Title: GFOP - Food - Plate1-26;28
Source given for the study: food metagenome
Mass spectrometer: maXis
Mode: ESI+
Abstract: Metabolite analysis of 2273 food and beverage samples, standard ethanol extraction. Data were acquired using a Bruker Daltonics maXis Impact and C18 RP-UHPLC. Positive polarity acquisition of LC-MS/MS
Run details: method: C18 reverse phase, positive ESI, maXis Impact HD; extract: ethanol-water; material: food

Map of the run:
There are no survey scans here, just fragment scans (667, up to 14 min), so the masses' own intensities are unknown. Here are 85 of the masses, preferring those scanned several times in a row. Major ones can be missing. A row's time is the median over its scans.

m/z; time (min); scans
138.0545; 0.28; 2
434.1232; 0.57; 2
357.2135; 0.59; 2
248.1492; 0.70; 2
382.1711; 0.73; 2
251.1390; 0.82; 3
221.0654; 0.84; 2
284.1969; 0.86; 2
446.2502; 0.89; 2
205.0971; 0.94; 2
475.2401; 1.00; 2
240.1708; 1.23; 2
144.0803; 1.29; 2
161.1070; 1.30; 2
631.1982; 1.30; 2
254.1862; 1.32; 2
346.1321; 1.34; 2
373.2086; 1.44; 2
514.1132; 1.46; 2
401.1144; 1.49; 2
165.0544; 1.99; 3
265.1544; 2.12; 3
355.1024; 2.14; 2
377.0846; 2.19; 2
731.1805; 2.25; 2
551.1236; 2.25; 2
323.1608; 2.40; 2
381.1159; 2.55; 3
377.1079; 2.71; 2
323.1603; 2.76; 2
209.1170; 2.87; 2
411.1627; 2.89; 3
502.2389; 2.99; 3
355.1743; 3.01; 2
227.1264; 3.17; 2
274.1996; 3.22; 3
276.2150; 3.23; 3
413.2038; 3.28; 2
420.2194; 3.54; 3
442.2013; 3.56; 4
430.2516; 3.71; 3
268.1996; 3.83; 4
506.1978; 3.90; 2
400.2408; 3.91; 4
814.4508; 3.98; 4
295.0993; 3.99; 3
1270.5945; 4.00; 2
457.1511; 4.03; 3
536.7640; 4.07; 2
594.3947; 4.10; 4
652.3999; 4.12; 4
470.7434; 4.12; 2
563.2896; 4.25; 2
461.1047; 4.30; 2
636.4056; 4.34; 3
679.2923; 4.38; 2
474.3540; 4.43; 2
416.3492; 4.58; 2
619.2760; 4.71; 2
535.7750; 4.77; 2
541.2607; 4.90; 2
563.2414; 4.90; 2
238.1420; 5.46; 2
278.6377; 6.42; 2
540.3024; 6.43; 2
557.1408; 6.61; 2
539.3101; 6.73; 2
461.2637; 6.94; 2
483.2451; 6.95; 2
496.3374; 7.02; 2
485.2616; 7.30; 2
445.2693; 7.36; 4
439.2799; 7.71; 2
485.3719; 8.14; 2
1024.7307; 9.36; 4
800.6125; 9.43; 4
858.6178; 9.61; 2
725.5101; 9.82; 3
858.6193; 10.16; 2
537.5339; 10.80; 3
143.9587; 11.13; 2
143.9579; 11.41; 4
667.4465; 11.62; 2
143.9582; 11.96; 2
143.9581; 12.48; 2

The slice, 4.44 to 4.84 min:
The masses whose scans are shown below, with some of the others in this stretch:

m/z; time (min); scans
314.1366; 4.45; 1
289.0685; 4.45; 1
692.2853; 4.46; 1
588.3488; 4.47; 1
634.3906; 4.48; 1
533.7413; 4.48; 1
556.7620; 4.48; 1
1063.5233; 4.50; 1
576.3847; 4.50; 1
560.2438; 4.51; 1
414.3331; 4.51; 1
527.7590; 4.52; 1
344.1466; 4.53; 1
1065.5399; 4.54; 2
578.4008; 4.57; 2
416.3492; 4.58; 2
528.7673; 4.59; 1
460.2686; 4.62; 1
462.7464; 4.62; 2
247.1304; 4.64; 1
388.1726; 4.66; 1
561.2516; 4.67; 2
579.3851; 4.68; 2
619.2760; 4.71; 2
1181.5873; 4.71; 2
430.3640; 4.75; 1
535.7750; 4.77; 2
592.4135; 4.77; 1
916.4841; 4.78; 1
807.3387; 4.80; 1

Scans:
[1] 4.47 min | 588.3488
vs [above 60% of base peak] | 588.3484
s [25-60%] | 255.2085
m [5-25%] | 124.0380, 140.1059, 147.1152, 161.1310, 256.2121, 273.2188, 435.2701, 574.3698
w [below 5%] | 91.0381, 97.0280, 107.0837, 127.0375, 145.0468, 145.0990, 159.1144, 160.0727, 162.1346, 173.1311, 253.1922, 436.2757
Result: Ion formula probably C26H55NO11P+. Another ion of the same compound would help confirm this. Estimated probability 0.51.
Peak assignments:
- 91.0381 C3H7O3+
- 124.0380 C6H6NO2+
- 140.1059 C8H14NO+
- 145.0990 C11H13+
- 147.1152 C11H15+
- 159.1144 C12H15+
- 161.1310 C12H17+
- 173.1311 C13H17+
- 255.2085 C19H27+
- 273.2188 C19H29O+
- 435.2701 C25H39O6+
- 588.3484 C26H55NO11P+ precursor

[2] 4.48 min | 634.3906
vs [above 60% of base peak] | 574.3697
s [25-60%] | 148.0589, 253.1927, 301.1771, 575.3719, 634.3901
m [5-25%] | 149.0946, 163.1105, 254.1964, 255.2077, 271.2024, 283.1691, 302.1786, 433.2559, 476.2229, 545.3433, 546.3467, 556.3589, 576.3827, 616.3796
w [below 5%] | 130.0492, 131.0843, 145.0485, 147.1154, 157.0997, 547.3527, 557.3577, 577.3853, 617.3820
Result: Likely formula C35H55NO9 ([M+H]+, ion C35H56NO9+). Estimated probability 0.93. Class: Steroids and steroid derivatives.
Peak assignments:
- 131.0843 C10H11+
- 148.0589 C5H10NO4+
- 149.0946 C10H13O+
- 157.0997 C12H13+
- 163.1105 C11H15O+
- 253.1927 C19H25+
- 255.2077 C19H27+
- 271.2024 C19H27O+
- 283.1691 C19H23O2+
- 301.1771 C19H25O3+
- 433.2559 C25H37O6+
- 476.2229 C25H34NO8+ loss of C10H22O
- 545.3433 C32H49O7+ loss of C3H7NO2
- 556.3589 C33H50NO6+ loss of C2H6O3
- 574.3697 C33H52NO7+ loss of C2H4O2
- 576.3827 C33H54NO7+ loss of C2H2O2
- 616.3796 C35H54NO8+ loss of H2O
- 634.3901 C35H56NO9+ precursor
Possible structures for C35H55NO9 [M+H]+ (probability):
- CC(=O)OC1CC(C)CNC12OC1CC3C4CC=C5CC(OC6OC(CO)C(O)C(O)C6O)CCC5(C)C4CCC3(C)C1C2C (in silico) 0.19
- none of these 0.81

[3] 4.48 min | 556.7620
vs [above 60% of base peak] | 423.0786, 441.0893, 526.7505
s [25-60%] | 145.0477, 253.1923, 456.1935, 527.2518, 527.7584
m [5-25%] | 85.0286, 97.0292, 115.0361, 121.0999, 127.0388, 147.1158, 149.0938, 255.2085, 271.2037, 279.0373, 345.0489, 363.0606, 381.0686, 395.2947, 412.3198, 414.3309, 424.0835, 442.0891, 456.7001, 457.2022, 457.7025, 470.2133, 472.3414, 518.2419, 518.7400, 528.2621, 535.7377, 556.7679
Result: Precursor loses CH2O to 526.7505. Low-mass fragments fit 85.0286 C4H5O2+. Formula: undetermined. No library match.

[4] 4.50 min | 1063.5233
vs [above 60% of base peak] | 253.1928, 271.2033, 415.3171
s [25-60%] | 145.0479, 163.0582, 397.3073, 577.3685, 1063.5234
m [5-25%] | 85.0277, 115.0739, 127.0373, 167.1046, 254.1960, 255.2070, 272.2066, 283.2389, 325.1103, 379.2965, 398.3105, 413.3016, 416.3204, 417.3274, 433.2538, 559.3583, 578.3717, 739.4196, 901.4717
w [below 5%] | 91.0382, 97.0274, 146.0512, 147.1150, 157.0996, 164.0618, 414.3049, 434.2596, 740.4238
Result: Tentatively CC(CCC1(O)OC2CC3C4CC=C5CC(OC6OC(CO)C(OC7OC(CO)C(O)C(O)C7OC7OC(CO)C(O)C(O)C7O)C(O)C6O)CCC5(C)C4CCC3(C)C2C1C)COC1OC(CO)C(O)C(O)C1O or a related isomer (C51H84O24, [M+H-H2O]+). Estimated probability 0.51. Class: Steroids and steroid derivatives.
Peak assignments:
- 85.0277 C4H5O2+
- 97.0274 C5H5O2+
- 115.0739 C6H11O2+
- 127.0373 C6H7O3+
- 145.0479 C6H9O4+
- 163.0582 C6H11O5+
- 167.1046 C10H15O2+
- 253.1928 C19H25+
- 255.2070 C19H27+
- 271.2033 C19H27O+
- 283.2389 C21H31+
- 325.1103 C12H21O10+
- 379.2965 C27H39O+
- 397.3073 C27H41O2+
- 413.3016 C27H41O3+
- 415.3171 C27H43O3+
- 739.4196 C39H63O13+
- 901.4717 C45H73O18+ loss of C6H10O5
- 1063.5234 C51H83O23+ precursor

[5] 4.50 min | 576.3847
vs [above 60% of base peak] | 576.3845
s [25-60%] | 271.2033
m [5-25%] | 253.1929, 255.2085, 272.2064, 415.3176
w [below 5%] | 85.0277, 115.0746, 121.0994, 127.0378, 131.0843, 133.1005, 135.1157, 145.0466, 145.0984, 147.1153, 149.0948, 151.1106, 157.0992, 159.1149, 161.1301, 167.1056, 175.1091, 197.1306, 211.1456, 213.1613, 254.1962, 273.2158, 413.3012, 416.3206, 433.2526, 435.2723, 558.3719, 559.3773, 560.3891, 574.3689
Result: The ion is C33H54NO7+. Estimated probability 0.92.
Peak assignments:
- 115.0746 C6H11O2+
- 121.0994 C9H13+
- 127.0378 C6H7O3+
- 131.0843 C10H11+
- 133.1005 C10H13+
- 147.1153 C11H15+
- 149.0948 C10H13O+
- 157.0992 C12H13+
- 159.1149 C12H15+
- 161.1301 C12H17+
- 167.1056 C10H15O2+
- 175.1091 C12H15O+
- 197.1306 C15H17+
- 211.1456 C16H19+
- 213.1613 C16H21+
- 253.1929 C19H25+
- 255.2085 C19H27+
- 271.2033 C19H27O+
- 413.3012 C27H41O3+ loss of C6H13NO4
- 415.3176 C27H43O3+ loss of C6H11NO4
- 435.2723 C25H39O6+ loss of C8H15NO
- 558.3719 C33H52NO6+ loss of H2O
- 576.3845 C33H54NO7+ precursor

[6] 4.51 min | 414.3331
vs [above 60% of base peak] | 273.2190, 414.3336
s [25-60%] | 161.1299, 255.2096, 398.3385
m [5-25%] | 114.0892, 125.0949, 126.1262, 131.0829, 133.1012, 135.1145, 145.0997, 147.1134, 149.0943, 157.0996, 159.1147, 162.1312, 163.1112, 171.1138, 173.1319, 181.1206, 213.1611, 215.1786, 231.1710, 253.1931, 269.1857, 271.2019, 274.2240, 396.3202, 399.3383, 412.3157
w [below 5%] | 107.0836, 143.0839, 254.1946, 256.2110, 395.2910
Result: The ion is C27H44NO2+. Estimated probability 1.00. Class: Steroids and steroid derivatives. May be an in-source fragment.
Peak assignments:
- 107.0836 C8H11+
- 114.0892 C6H12NO+
- 125.0949 C8H13O+
- 126.1262 C8H16N+
- 133.1012 C10H13+
- 135.1145 C10H15+
- 143.0839 C11H11+
- 145.0997 C11H13+
- 149.0943 C10H13O+
- 157.0996 C12H13+
- 159.1147 C12H15+
- 161.1299 C12H17+
- 163.1112 C11H15O+
- 173.1319 C13H17+
- 181.1206 C11H17O2+
- 213.1611 C16H21+
- 215.1786 C16H23+ loss of C11H21NO2
- 231.1710 C16H23O+ loss of C11H21NO
- 253.1931 C19H25+ loss of C8H19NO2
- 255.2096 C19H27+ loss of C8H17NO2
- 269.1857 C19H25O+ loss of C8H19NO
- 271.2019 C19H27O+ loss of C8H17NO
- 273.2190 C19H29O+ loss of C8H15NO
- 396.3202 C27H42NO+ loss of H2O
- 414.3336 C27H44NO2+ precursor

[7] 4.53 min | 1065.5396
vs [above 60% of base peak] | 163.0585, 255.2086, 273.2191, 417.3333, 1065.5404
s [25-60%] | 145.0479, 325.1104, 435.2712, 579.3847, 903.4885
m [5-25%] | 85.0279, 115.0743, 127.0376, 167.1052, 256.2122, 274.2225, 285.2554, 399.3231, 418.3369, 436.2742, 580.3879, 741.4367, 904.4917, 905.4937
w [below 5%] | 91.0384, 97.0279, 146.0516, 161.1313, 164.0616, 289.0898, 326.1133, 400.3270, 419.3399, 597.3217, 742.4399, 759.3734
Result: The ion is C51H83O23+. Estimated probability 0.94. Class: Steroids and steroid derivatives. The selected precursor is its M+2 isotope peak.

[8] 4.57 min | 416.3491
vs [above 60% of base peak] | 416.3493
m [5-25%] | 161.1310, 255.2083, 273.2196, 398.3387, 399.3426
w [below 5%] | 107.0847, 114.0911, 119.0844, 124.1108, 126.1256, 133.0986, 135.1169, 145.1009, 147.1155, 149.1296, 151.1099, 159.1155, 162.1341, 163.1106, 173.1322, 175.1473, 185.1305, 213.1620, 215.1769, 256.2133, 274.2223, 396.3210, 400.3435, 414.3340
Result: Level 3: C27H45NO2 | [M+H]+ | Tomatidine or isomer | CC1CCC2(NC1)OC1CC3C4CCC5CC(O)CCC5(C)C4CCC3(C)C1C2C.
Peak assignments:
- 107.0847 C8H11+
- 114.0911 C6H12NO+
- 124.1108 C8H14N+
- 126.1256 C8H16N+
- 135.1169 C10H15+
- 145.1009 C11H13+
- 147.1155 C11H15+
- 159.1155 C12H15+
- 161.1310 C12H17+
- 255.2083 C19H27+ loss of C8H19NO2
- 273.2196 C19H29O+ loss of C8H17NO
- 398.3387 C27H44NO+ loss of H2O
- 416.3493 C27H46NO2+ precursor

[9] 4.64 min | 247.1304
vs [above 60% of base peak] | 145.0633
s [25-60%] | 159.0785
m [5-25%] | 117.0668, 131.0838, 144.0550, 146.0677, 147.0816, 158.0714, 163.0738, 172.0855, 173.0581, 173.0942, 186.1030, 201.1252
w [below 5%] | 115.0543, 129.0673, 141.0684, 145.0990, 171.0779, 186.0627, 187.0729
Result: The ion is C15H19O3+. Estimated probability 1.00.
Peak assignments:
- 131.0838 C10H11+ loss of C5H8O3
- 141.0684 C11H9+ loss of C4H10O3
- 145.0633 C10H9O+ loss of C5H10O2
- 147.0816 C10H11O+ loss of C5H8O2
- 159.0785 C11H11O+ loss of C4H8O2
- 163.0738 C10H11O2+ loss of C5H8O
- 171.0779 C12H11O+ loss of C3H8O2
- 173.0581 C11H9O2+ loss of C4H10O
- 173.0942 C12H13O+ loss of C3H6O2
- 201.1252 C14H17O+ loss of CH2O2

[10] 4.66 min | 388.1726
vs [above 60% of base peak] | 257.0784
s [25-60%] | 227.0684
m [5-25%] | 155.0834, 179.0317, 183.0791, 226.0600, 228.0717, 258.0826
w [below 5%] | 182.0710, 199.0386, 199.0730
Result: Likely formula C21H22O6 ([M+NH4]+, ion C21H26NO6+). Estimated probability 0.85.
Peak assignments:
- 155.0834 C12H11+
- 179.0317 C9H7O4+
- 183.0791 C13H11O+
- 199.0730 C13H11O2+ loss of C8H15NO4
- 227.0684 C14H11O3+ loss of C7H15NO3
- 257.0784 C15H13O4+ loss of C6H13NO2

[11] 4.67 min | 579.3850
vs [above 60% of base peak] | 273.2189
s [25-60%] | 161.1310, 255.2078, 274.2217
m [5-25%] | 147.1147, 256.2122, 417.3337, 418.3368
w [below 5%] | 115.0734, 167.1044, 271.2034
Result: Likely Timosaponin a1, CC1CCC2(OC1)OC1CC3C4CCC5CC(OC6OC(CO)C(O)C(O)C6O)CCC5(C)C4CCC3(C)C1C2C or a close isomer (C33H54O8, [M+H]+). Estimated probability 0.71.
Peak assignments:
- 147.1147 C11H15+
- 161.1310 C12H17+
- 255.2078 C19H27+
- 273.2189 C19H29O+
- 417.3337 C27H45O3+ loss of C6H10O5
Possible structures (probability):
- Timosaponin a1, CC1CCC2(OC1)OC1CC3C4CCC5CC(OC6OC(CO)C(O)C(O)C6O)CCC5(C)C4CCC3(C)C1C2C as [M+H]+ 0.18
- Asparagoside B, CC(CCC1(O)OC2CC3C4CCC5CC(O)CCC5(C)C4CCC3(C)C2C1C)COC1OC(CO)C(O)C(O)C1O as [M+H-H2O]+ 0.07
- none of these 0.75

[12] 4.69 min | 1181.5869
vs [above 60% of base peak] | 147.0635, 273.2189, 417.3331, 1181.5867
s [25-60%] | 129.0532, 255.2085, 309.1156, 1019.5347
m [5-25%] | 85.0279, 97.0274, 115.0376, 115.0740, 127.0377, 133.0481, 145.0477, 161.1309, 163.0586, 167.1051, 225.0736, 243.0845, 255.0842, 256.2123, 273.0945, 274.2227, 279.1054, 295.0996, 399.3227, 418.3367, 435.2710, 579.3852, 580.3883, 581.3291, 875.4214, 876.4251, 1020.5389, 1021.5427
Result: The ion is C56H93O26+. Estimated probability 0.99. Class: Steroids and steroid derivatives.
Peak assignments:
- 85.0279 C4H5O2+
- 97.0274 C5H5O2+
- 115.0376 C5H7O3+
- 115.0740 C6H11O2+
- 127.0377 C6H7O3+
- 129.0532 C6H9O3+
- 133.0481 C5H9O4+
- 145.0477 C6H9O4+
- 147.0635 C6H11O4+
- 161.1309 C12H17+
- 163.0586 C6H11O5+
- 167.1051 C10H15O2+
- 225.0736 C11H13O5+
- 243.0845 C11H15O6+
- 255.0842 C12H15O6+
- 255.2085 C19H27+
- 273.0945 C12H17O7+
- 273.2189 C19H29O+
- 279.1054 C11H19O8+
- 295.0996 C11H19O9+
- 309.1156 C12H21O9+
- 399.3227 C27H43O2+
- 417.3331 C27H45O3+
- 1019.5347 C50H83O21+ loss of C6H10O5
- 1181.5867 C56H93O26+ precursor

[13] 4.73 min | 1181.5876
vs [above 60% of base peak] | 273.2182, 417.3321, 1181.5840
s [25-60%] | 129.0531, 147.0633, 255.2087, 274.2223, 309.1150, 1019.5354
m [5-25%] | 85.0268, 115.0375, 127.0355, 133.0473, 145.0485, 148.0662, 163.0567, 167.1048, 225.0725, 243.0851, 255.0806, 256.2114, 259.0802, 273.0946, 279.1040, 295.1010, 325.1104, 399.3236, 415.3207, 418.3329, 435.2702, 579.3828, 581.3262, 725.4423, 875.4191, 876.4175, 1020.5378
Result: The ion is C56H93O26+. Estimated probability 0.99. Class: Steroids and steroid derivatives.
Peak assignments:
- 85.0268 C4H5O2+
- 115.0375 C5H7O3+
- 129.0531 C6H9O3+
- 133.0473 C5H9O4+
- 145.0485 C6H9O4+
- 147.0633 C6H11O4+
- 167.1048 C10H15O2+
- 225.0725 C11H13O5+
- 243.0851 C11H15O6+
- 255.0806 C19H11O+
- 255.2087 C19H27+
- 259.0802 C11H15O7+
- 273.0946 C12H17O7+
- 273.2182 C19H29O+
- 279.1040 C11H19O8+
- 295.1010 C11H19O9+
- 309.1150 C12H21O9+
- 325.1104 C12H21O10+
- 399.3236 C27H43O2+
- 415.3207 C27H43O3+
- 417.3321 C27H45O3+
- 725.4423 C39H65O12+
- 1019.5354 C50H83O21+ loss of C6H10O5
- 1181.5840 C56H93O26+ precursor

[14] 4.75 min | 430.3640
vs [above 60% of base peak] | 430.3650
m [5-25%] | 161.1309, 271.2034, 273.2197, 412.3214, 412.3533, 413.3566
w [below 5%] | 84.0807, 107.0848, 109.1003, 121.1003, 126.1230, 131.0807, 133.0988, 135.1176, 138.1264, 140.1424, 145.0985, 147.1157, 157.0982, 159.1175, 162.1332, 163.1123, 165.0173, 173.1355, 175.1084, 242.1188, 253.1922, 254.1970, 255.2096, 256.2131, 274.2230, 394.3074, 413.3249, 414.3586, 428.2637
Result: Ion formula probably C28H48NO2+. This scan alone may not settle the call. Estimated probability 0.84.
Peak assignments:
- 84.0807 C5H10N+
- 107.0848 C8H11+
- 109.1003 C8H13+
- 121.1003 C9H13+
- 133.0988 C10H13+
- 135.1176 C10H15+
- 138.1264 C9H16N+
- 140.1424 C9H18N+
- 147.1157 C11H15+
- 159.1175 C12H15+
- 161.1309 C12H17+
- 163.1123 C11H15O+
- 255.2096 C19H27+ loss of C9H21NO2
- 271.2034 C19H27O+ loss of C9H21NO
- 273.2197 C19H29O+ loss of C9H19NO
- 412.3533 C28H46NO+ loss of H2O
- 430.3650 C28H48NO2+ precursor

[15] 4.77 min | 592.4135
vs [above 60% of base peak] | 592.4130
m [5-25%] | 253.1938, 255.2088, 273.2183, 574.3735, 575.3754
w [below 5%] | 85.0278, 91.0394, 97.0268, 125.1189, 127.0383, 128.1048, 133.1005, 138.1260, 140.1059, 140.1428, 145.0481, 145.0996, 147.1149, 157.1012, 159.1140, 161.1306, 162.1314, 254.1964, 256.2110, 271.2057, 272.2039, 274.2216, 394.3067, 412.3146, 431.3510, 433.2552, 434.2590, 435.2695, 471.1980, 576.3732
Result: Low-mass fragments fit 140.1428 C9H18N+. Formula: undetermined. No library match.

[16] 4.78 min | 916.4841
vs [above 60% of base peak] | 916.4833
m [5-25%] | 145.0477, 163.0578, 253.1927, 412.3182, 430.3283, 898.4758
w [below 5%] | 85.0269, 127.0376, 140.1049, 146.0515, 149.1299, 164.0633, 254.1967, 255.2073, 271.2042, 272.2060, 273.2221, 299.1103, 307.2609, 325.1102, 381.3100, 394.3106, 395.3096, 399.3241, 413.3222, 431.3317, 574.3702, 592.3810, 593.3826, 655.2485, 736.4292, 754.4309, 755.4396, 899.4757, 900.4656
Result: Likely formula C45H73NO18 ([M+H]+, ion C45H74NO18+). Estimated probability 0.90. Class: Steroids and steroid derivatives.
Peak assignments:
- 85.0269 C4H5O2+
- 127.0376 C6H7O3+
- 140.1049 C8H14NO+
- 145.0477 C6H9O4+
- 149.1299 C11H17+
- 163.0578 C6H11O5+
- 253.1927 C19H25+
- 255.2073 C19H27+
- 271.2042 C19H27O+
- 273.2221 C19H29O+
- 299.1103 C14H19O7+
- 307.2609 C20H35O2+
- 325.1102 C12H21O10+
- 381.3100 C27H41O+
- 395.3096 C24H43O4+
- 399.3241 C27H43O2+
- 412.3182 C27H42NO2+
- 430.3283 C27H44NO3+
- 592.3810 C33H54NO8+
- 655.2485 C27H43O18+
- 754.4309 C39H64NO13+ loss of C6H10O5
- 898.4758 C45H72NO17+ loss of H2O
- 916.4833 C45H74NO18+ precursor
Possible structures for C45H73NO18 [M+H]+ (probability):
- CC1CNC2(OC3CC4C5CC=C6CC(OC7OC(CO)C(OC8OC(CO)C(O)C(O)C8OC8OC(CO)C(O)C(O)C8O)C(O)C7O)CCC6(C)C5CCC4(C)C3C2C)C(O)C1 (in silico) 0.08
- CC1CNC2(OC3CC4C5CC=C6CC(OC7OC(CO)C(O)C(OC8OC(CO)C(O)C(O)C8O)C7OC7OC(CO)C(O)C(O)C7O)CCC6(C)C5CCC4(C)C3C2C)C(O)C1 (in silico) 0.04
- none of these 0.88

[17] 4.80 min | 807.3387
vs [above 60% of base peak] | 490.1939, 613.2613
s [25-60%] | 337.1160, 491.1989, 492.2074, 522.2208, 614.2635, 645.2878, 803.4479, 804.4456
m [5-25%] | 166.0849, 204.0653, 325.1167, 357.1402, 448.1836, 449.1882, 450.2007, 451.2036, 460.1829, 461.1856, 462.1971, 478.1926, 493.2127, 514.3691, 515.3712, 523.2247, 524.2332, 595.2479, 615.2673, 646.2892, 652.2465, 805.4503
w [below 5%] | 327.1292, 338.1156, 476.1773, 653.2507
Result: Likely formula C41H50N4O13 ([M+H]+, ion C41H51N4O13+). Estimated probability 0.95. Class: Tetrapyrroles and derivatives.
Peak assignments:
- 166.0849 C9H12NO2+
- 204.0653 C11H10NO3+
- 325.1167 C18H17N2O4+
- 514.3691 C35H48NO2+
- 515.3712 C33H47N4O+
- 653.2507 C35H41O12+ loss of C6H10N4O
Possible structures for C41H50N4O13 [M+H]+ (probability):
- C=CC1=C(C)C(Cc2[nH]c(C3c4[nH]c(Cc5[nH]c(C=O)c(C)c5CCOC5OC(CO)C(O)C(O)C5O)c(C)c4C(=O)C3C(=O)OC)c(CCC(=O)O)c2C)NC1=O 0.50
- none of these 0.50

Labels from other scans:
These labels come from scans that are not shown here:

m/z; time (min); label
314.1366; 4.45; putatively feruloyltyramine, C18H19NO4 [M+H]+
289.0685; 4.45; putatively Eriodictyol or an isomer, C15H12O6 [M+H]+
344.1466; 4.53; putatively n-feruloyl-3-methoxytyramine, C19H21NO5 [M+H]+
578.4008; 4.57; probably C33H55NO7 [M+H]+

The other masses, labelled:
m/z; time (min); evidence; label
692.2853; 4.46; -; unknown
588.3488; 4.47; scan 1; tentatively C26H55NO11P+
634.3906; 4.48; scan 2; probably C35H55NO9 [M+H]+
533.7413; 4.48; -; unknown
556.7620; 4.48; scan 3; unknown
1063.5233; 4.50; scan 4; tentatively CC(CCC1(O)OC2CC3C4CC=C5CC(OC6OC(CO)C(OC7OC(CO)C(O)C(O)C7OC7OC(CO)C(O)C(O)C7O)C(O)C6O)CCC5(C)C4CCC3(C)C2C1C)COC1OC(CO)C(O)C(O)C1O or an isomer, C51H84O24 [M+H-H2O]+
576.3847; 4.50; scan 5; C33H54NO7+
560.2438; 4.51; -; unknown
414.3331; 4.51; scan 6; C27H44NO2+
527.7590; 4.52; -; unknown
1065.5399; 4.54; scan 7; perhaps an isotope peak of C51H83O23+
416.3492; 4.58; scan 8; tentatively Tomatidine or an isomer, C27H45NO2 [M+H]+
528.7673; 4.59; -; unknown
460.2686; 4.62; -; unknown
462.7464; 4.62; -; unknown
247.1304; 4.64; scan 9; C15H19O3+
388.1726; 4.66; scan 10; probably C21H22O6 [M+NH4]+
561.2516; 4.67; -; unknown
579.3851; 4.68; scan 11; likely Timosaponin a1 or an isomer, C33H54O8 [M+H]+
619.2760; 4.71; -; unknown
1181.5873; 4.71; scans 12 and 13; C56H93O26+
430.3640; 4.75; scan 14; tentatively C28H48NO2+
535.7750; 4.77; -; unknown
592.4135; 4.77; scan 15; unknown
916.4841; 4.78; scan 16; probably C45H73NO18 [M+H]+
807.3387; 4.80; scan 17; probably C41H50N4O13 [M+H]+